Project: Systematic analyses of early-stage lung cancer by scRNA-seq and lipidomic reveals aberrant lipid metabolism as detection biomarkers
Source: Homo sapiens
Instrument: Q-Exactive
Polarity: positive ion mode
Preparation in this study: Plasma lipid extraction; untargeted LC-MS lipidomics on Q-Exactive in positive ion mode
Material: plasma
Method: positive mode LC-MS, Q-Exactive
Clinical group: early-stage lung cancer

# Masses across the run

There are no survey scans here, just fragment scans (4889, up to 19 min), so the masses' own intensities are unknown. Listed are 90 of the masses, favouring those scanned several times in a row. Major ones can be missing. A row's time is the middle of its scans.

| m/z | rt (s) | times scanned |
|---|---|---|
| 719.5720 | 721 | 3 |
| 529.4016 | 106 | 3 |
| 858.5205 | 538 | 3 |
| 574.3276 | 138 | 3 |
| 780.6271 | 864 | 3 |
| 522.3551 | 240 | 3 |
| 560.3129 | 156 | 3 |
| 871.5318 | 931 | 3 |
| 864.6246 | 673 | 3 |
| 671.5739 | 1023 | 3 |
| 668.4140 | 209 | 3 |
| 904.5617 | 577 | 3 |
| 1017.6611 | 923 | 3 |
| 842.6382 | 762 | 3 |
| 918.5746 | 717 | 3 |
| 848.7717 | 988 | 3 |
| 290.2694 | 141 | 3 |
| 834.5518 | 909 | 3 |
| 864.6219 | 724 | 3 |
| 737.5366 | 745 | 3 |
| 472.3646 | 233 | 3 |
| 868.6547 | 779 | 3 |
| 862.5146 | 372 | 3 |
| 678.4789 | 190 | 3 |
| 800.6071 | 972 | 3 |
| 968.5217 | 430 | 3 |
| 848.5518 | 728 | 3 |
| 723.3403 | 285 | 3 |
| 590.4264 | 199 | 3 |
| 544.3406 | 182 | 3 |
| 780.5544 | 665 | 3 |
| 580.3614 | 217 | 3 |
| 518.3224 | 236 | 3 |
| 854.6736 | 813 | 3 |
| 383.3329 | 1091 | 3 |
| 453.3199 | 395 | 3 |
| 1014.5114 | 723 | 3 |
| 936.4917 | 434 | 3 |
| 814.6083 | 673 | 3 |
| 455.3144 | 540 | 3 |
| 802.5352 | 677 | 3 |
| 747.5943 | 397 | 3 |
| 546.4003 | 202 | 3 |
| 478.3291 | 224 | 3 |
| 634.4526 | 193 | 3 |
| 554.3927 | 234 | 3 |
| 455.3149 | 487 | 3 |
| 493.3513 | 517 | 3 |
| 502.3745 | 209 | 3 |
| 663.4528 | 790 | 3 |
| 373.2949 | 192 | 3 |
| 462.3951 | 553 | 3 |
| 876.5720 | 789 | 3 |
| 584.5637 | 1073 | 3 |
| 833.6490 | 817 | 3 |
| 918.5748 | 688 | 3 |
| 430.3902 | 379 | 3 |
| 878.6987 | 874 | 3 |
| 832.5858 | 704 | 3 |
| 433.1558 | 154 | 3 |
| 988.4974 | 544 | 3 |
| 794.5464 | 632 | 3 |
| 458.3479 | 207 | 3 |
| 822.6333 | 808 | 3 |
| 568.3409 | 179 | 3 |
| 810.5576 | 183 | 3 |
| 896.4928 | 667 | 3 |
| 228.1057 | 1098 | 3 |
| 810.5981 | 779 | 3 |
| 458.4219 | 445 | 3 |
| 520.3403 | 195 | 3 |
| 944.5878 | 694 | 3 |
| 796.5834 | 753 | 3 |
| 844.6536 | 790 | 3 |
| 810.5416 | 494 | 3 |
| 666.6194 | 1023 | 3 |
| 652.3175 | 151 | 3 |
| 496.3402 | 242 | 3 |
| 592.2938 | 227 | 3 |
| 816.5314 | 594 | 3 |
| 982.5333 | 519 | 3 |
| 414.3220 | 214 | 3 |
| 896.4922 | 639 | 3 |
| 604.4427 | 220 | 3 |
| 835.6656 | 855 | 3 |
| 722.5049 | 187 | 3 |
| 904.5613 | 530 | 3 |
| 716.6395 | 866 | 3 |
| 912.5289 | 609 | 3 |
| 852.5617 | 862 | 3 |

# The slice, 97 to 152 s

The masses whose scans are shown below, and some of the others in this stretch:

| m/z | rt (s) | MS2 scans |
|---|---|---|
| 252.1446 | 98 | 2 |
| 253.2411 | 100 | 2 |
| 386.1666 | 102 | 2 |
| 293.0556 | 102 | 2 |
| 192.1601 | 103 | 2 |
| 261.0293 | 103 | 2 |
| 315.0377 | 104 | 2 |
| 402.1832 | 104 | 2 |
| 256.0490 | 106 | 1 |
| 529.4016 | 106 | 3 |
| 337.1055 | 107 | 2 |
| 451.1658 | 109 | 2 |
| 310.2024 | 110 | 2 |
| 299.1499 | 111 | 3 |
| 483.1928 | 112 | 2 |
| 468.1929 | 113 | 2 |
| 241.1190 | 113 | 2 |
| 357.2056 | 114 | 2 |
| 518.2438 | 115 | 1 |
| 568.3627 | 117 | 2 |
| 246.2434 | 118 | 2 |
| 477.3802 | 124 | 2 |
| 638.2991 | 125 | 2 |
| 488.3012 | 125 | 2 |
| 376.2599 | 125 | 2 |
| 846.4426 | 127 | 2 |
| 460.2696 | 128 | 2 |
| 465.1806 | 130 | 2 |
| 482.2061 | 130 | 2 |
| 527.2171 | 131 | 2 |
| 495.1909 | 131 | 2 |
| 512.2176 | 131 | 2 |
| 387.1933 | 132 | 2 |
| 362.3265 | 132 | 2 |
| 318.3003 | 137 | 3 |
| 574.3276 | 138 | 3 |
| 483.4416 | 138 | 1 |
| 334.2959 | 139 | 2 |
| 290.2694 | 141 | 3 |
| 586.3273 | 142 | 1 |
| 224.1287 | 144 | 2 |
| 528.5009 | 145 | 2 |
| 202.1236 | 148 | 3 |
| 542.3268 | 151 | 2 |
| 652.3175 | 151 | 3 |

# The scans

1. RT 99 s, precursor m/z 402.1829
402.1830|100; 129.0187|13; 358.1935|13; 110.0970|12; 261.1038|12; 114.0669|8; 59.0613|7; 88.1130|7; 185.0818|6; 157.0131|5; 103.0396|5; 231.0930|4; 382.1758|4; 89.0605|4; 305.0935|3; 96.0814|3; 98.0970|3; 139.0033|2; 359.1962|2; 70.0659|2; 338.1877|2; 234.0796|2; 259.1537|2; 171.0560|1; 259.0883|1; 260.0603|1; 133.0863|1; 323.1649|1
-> Likely moxifloxacin, COc1c(N2CC3CCCNC3C2)c(F)cc2c(=O)c(C(=O)O)cn(C3CC3)c12 or a close isomer (C21H24FN3O4, [M+H]+). Class: Quinolines and derivatives.
Peak formulas, by exact mass:
  402.1830 C21H25FN3O4+ (precursor)
  382.1758 C21H24N3O4+ loss of HF
  358.1935 C20H25FN3O2+ loss of CO2
  305.0935 C15H14FN2O4+ loss of C6H11N
  261.1038 C14H14FN2O2+
  260.0603 C13H9FN2O3+•
  259.0883 C14H12FN2O2+
  231.0930 C13H12FN2O+
  185.0818 C9H13O4+
  171.0560 C10H7N2O+
  157.0131 C4H3N3O4+•
  129.0187 C5H5O4+
  114.0669 C4H8N3O+
  110.0970 C7H12N+
  103.0396 C4H7O3+
  98.0970 C6H12N+
  96.0814 C6H10N+
  88.1130 C5H14N+
  70.0659 C4H8N+
  59.0613 C2H7N2+
Candidates for C21H24FN3O4 [M+H]+, with the chance of each:
  moxifloxacin, COc1c(N2CC3CCCNC3C2)c(F)cc2c(=O)c(C(=O)O)cn(C3CC3)c12, p=43%
  COc1cc2c(=O)c(C(=O)O)cn(C3CC3)c2c(F)c1N1CC2CCCNC2C1, p=4%
  COc1c(N2CCC(C3(N)CC3)C2)ccc2c(=O)c(C(=O)O)cn(C3CC3F)c12, p=3%
  other, p=50%

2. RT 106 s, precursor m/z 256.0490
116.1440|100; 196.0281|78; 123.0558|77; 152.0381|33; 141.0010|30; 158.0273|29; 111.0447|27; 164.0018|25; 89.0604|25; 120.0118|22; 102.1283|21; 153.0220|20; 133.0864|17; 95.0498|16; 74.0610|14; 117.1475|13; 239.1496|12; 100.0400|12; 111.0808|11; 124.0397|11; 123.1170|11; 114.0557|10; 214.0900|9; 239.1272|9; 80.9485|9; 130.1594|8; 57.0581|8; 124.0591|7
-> Neutral losses: C2H4O2 to 196.0281. Small ions: 114.0557 C5H8NO2+, 100.0400 C4H6NO2+, 89.0604 C4H9O2+, 74.0610 C3H8NO+. Possible markers: 89.0604 (polyethylene glycol unit).

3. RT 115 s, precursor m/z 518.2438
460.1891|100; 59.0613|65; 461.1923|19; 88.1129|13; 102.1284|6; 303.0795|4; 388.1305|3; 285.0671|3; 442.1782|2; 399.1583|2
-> Candidate ion formulas, none certain: C28H37KN3O4+, score 0.52. If right, neutral C28H37N3O4, [M+K]+. If C28H37KN3O4+: peaks explained: 460.1891 C26H31KNO4+, 102.1284 C6H16N+, 88.1129 C5H14N+, 59.0613 C2H7N2+.

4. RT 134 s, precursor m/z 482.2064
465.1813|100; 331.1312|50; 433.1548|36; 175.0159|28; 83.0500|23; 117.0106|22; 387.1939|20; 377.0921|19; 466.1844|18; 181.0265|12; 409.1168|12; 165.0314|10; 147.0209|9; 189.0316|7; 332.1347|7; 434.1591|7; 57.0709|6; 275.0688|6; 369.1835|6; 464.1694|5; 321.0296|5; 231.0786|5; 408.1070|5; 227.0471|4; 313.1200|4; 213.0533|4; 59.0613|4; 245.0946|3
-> Best ion formula, uncertain: C20H38NO8P2+.
Peak formulas, by exact mass:
  465.1813 C20H35O8P2+ loss of NH3
  433.1548 C19H31O7P2+
  409.1168 C16H27O8P2+ loss of C4H11N
  369.1835 C19H30O5P+
  231.0786 C10H16O4P+
  227.0471 C10H12O4P+
  189.0316 C7H10O4P+
  181.0265 C5H10O5P+
  175.0159 C6H8O4P+
  165.0314 C5H10O4P+
  147.0209 C5H8O3P+
  83.0500 C5H7O+
  57.0709 C4H9+

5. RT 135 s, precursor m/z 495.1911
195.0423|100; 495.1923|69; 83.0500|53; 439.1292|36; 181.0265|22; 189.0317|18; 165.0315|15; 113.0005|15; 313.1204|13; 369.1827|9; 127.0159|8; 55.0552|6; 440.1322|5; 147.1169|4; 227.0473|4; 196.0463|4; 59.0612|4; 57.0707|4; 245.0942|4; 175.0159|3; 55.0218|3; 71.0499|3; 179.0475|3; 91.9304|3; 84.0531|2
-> Candidate ion formulas, none certain: C21H37O9P2+, score 0.28. Neutral losses: C4H8 to 439.1292. Small ions: 55.0552 C4H7+.

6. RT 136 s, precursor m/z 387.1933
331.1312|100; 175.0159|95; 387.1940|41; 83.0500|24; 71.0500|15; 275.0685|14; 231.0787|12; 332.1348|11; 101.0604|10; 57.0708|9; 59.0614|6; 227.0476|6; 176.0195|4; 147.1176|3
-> Best ion formula, uncertain: C21H27N2O5+.
Peak formulas, by exact mass:
  387.1940 C21H27N2O5+ (precursor)
  331.1312 C17H19N2O5+ loss of C4H8
  275.0685 C13H11N2O5+
  231.0787 C12H11N2O3+
  227.0476 C12H7N2O3+
  101.0604 C5H9O2+
  83.0500 C5H7O+
  71.0500 C4H7O+
  59.0614 C2H7N2+
  57.0708 C4H9+

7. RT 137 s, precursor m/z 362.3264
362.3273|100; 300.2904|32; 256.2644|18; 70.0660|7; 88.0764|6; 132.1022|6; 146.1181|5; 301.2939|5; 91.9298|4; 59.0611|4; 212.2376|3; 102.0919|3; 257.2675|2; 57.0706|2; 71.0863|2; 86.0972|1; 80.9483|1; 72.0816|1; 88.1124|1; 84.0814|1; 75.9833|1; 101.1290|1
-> [M+H]+ of C20H43NO4; a weak lead is CCCCCCCCCCCCN(CCOCCO)CCOCCO or something close to it. Class: Organonitrogen compounds.
Peak formulas, by exact mass:
  362.3273 C20H44NO4+ (precursor)
  300.2904 C18H38NO2+ loss of C2H6O2
  256.2644 C16H34NO+
  212.2376 C14H30N+
  146.1181 C7H16NO2+
  132.1022 C6H14NO2+
  102.0919 C5H12NO+
  88.0764 C4H10NO+
  71.0863 C5H11+
  70.0660 C4H8N+
  57.0706 C4H9+

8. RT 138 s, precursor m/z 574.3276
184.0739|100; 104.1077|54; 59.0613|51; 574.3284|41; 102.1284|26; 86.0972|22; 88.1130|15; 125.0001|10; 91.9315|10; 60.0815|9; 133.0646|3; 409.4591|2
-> Best ion formula, uncertain: C26H54ClNO8P+. A better scan would help confirm this.
Peak formulas, by exact mass:
  574.3284 C26H54ClNO8P+ (precursor)
  104.1077 C5H14NO+
  102.1284 C6H16N+
  88.1130 C5H14N+
  86.0972 C5H12N+
  60.0815 C3H10N+
Candidates for C26H54ClNO8P [M]+, with the chance of each:
  CCCCCCCCC(O)C(Cl)CCCCCCCC(=O)OC(CO)CO[P+]([O-])(O)OCC[N+](C)(C)C, p=12%
  other, p=88%

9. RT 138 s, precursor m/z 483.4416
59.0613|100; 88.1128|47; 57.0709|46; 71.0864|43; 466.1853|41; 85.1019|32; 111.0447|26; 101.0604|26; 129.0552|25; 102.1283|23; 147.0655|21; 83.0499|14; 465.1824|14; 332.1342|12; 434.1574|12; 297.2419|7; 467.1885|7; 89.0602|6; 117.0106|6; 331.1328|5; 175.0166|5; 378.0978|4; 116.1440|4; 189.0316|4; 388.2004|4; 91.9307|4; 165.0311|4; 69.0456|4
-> Ion C30H59O4+, likely [M+H]+ of C30H58O4; structure open. Much of the strong signal is not assigned to this ion.

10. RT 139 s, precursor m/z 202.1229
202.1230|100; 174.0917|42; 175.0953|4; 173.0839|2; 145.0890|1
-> Tentatively 6-ethoxy-2,4-dimethylquinoline, CCOc1ccc2nc(C)cc(C)c2c1 (C13H15NO, [M+H]+). Class: Quinolines and derivatives.
Peak formulas, by exact mass:
  202.1230 C13H16NO+ (precursor)
  174.0917 C11H12NO+ loss of C2H4
Candidates for C13H15NO [M+H]+, with the chance of each:
  6-ethoxy-2,4-dimethylquinoline, CCOc1ccc2nc(C)cc(C)c2c1, p=67%
  other, p=33%

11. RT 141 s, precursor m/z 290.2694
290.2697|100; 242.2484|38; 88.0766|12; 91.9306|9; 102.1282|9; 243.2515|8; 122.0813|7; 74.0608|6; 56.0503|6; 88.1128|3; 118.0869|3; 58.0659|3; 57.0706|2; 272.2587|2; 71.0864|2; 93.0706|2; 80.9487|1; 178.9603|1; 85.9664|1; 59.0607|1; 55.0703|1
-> [M+H]+ of C16H35NO3; a weak lead is N,N-bis(2-hydroxyethyl)dodecan-1-amine oxide, CCCCCCCCCCCC[N+]([O-])(CCO)CCO or something close to it. Class: Organonitrogen compounds.
Peak formulas, by exact mass:
  290.2697 C16H36NO3+ (precursor)
  272.2587 C16H34NO2+ loss of H2O
  242.2484 C15H32NO+ loss of CH4O2
  122.0813 C4H12NO3+
  118.0869 C5H12NO2+
  102.1282 C6H16N+
  88.1128 C5H14N+
  88.0766 C4H10NO+
  74.0608 C3H8NO+
  71.0864 C5H11+
  58.0659 C3H8N+
  57.0706 C4H9+
  56.0503 C3H6N+

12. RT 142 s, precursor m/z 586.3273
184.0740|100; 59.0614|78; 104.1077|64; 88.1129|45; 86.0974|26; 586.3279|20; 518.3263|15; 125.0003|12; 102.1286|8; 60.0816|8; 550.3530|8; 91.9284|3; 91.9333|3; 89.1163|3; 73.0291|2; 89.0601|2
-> Small ions: 104.1077 C5H14NO+, 102.1286 C6H16N+, 88.1129 C5H14N+, 86.0974 C5H12N+, 60.0816 C3H10N+, 59.0614 C2H7N2+. Possible markers: 104.1077 (choline).

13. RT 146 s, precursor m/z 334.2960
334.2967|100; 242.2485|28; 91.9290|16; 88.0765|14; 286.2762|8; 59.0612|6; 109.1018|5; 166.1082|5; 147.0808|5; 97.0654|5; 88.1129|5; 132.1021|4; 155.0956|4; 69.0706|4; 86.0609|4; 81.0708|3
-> Ion C18H40NO4+, likely [M+H]+ of C18H39NO4; structure open. A better scan would help confirm this.
Peak formulas, by exact mass:
  334.2967 C18H40NO4+ (precursor)
  286.2762 C17H36NO2+ loss of CH4O2
  242.2485 C15H32NO+ loss of C3H8O3
  166.1082 C6H16NO4+
  132.1021 C6H14NO2+
  109.1018 C8H13+
  97.0654 C6H9O+
  88.1129 C5H14N+
  88.0765 C4H10NO+
  86.0609 C4H8NO+
  81.0708 C6H9+
  69.0706 C5H9+
Candidates for C18H39NO4 [M+H]+, with the chance of each:
  CCCCCCCCCCCC[N+]([O-])(CCO)CCOCCO (in silico), p=11%
  3-[2,3-dihydroxypropyl(dodecyl)amino]propane-1,2-diol, CCCCCCCCCCCCN(CC(O)CO)CC(O)CO, p=10%
  other, p=79%

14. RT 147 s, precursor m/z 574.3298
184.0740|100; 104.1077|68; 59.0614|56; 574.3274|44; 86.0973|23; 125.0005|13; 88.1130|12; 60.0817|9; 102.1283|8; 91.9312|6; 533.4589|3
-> Best ion formula, uncertain: C26H54ClNO8P+. A better scan would help confirm this.
Peak formulas, by exact mass:
  574.3274 C26H54ClNO8P+ (precursor)
  104.1077 C5H14NO+
  102.1283 C6H16N+
  88.1130 C5H14N+
  86.0973 C5H12N+
  60.0817 C3H10N+
Candidates for C26H54ClNO8P [M]+, with the chance of each:
  CCCCCCCCC(O)C(Cl)CCCCCCCC(=O)OC(CO)CO[P+]([O-])(O)OCC[N+](C)(C)C, p=12%
  other, p=88%

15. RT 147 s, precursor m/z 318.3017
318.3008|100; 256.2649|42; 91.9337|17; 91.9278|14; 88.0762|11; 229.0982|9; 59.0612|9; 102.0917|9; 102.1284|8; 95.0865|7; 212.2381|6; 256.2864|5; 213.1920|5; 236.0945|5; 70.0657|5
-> Ion C18H40NO3+, likely [M+H]+ of C18H39NO3; structure open.
Peak formulas, by exact mass:
  318.3008 C18H40NO3+ (precursor)
  256.2649 C16H34NO+ loss of C2H6O2
  212.2381 C14H30N+
  102.1284 C6H16N+
  102.0917 C5H12NO+
  95.0865 C7H11+
  88.0762 C4H10NO+
  70.0657 C4H8N+

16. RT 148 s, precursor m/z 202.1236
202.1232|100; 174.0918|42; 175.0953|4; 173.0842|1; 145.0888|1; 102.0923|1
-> Tentatively 6-ethoxy-2,4-dimethylquinoline, CCOc1ccc2nc(C)cc(C)c2c1 (C13H15NO, [M+H]+).
Peak formulas, by exact mass:
  202.1232 C13H16NO+ (precursor)
  174.0918 C11H12NO+ loss of C2H4
Candidates for C13H15NO [M+H]+, with the chance of each:
  6-ethoxy-2,4-dimethylquinoline, CCOc1ccc2nc(C)cc(C)c2c1, p=67%
  other, p=33%

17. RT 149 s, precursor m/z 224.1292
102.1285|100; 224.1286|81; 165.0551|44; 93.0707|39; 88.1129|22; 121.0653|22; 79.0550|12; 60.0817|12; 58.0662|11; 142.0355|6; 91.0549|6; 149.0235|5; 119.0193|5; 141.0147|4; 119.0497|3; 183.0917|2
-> Ion formula C12H18NO3+; adduct and structure open.
Peak formulas, by exact mass:
  224.1286 C12H18NO3+ (precursor)
  165.0551 C9H9O3+ loss of C3H9N
  121.0653 C8H9O+
  93.0707 C7H9+
  91.0549 C7H7+
  88.1129 C5H14N+
  79.0550 C6H7+
  60.0817 C3H10N+
  58.0662 C3H8N+

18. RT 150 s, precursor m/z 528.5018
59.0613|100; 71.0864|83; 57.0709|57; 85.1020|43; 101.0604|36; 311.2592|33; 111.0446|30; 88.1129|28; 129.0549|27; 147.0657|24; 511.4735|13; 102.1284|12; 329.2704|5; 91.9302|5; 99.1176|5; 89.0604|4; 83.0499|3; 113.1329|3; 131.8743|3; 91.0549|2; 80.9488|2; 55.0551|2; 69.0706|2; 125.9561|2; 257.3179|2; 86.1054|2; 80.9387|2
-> Ion formula C32H66NO4+; adduct and structure open. Class: Fatty Acyls.
Peak formulas, by exact mass:
  511.4735 C32H63O4+ loss of NH3
  329.2704 C19H37O4+
  147.0657 C6H11O4+
  129.0549 C6H9O3+
  111.0446 C6H7O2+
  101.0604 C5H9O2+
  99.1176 C7H15+
  85.1020 C6H13+
  71.0864 C5H11+
  57.0709 C4H9+

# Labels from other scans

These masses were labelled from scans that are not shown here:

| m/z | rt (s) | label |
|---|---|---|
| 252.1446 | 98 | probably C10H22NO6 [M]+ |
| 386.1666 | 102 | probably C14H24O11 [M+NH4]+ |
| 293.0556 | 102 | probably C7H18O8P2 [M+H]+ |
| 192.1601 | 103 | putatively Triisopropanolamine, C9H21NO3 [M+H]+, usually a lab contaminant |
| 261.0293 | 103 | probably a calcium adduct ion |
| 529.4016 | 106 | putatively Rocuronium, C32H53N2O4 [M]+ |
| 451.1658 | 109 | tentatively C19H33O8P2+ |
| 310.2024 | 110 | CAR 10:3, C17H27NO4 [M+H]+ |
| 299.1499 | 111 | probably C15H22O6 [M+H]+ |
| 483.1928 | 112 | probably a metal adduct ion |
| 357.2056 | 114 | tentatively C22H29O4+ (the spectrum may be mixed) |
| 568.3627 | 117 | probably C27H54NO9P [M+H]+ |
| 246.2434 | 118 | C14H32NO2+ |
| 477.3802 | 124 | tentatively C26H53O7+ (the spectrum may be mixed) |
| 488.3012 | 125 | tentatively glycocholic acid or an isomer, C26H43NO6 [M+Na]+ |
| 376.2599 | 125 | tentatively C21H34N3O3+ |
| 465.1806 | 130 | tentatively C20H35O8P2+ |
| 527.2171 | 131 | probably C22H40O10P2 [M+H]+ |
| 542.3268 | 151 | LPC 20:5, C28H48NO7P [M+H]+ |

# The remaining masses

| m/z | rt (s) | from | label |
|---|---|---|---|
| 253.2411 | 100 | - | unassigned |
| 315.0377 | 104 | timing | probably [M+Na]+ of the molecule that gives 293.0556 (C7H18O8P2) |
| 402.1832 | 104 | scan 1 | likely moxifloxacin or an isomer, C21H24FN3O4 [M+H]+ |
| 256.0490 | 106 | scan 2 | unassigned |
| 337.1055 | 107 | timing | probably [M+K]+ of the molecule that gives 299.1499 (C15H22O6) |
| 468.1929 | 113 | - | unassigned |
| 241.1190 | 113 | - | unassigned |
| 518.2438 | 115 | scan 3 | unassigned |
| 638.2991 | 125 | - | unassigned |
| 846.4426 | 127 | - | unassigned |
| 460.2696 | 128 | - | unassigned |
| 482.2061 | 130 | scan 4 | tentatively C20H38NO8P2+ |
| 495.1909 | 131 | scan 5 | unassigned |
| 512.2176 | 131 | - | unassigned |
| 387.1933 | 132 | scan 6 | tentatively C21H27N2O5+ |
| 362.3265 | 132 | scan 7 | tentatively CCCCCCCCCCCCN(CCOCCO)CCOCCO or an isomer, C20H43NO4 [M+H]+, usually a lab contaminant |
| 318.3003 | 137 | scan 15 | probably C18H39NO3 [M+H]+ |
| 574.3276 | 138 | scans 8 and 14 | tentatively C26H54ClNO8P+ |
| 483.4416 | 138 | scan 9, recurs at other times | probably C30H58O4 [M+H]+ (the spectrum may be mixed) (perhaps background, or a peak's tail) |
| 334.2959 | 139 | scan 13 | probably C18H39NO4 [M+H]+ |
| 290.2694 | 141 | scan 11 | tentatively N,N-bis(2-hydroxyethyl)dodecan-1-amine oxide or an isomer, C16H35NO3 [M+H]+, usually a lab contaminant |
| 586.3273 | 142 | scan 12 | unassigned |
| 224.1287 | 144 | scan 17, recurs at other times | C12H18NO3+ (perhaps background, or a peak's tail) |
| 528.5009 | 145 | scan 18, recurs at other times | C32H66NO4+ (perhaps background, or a peak's tail) |
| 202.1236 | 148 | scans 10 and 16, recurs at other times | tentatively 6-ethoxy-2,4-dimethylquinoline, C13H15NO [M+H]+ (perhaps background, or a peak's tail) |
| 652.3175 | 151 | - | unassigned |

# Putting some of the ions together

- At 102 s, 2 masses probably come from one molecule, C7H18O8P2: 293.0556 [M+H]+ and 315.0377 [M+Na]+.
- At 111 s, 2 masses probably come from one molecule, C15H22O6: 299.1499 [M+H]+ and 337.1055 [M+K]+.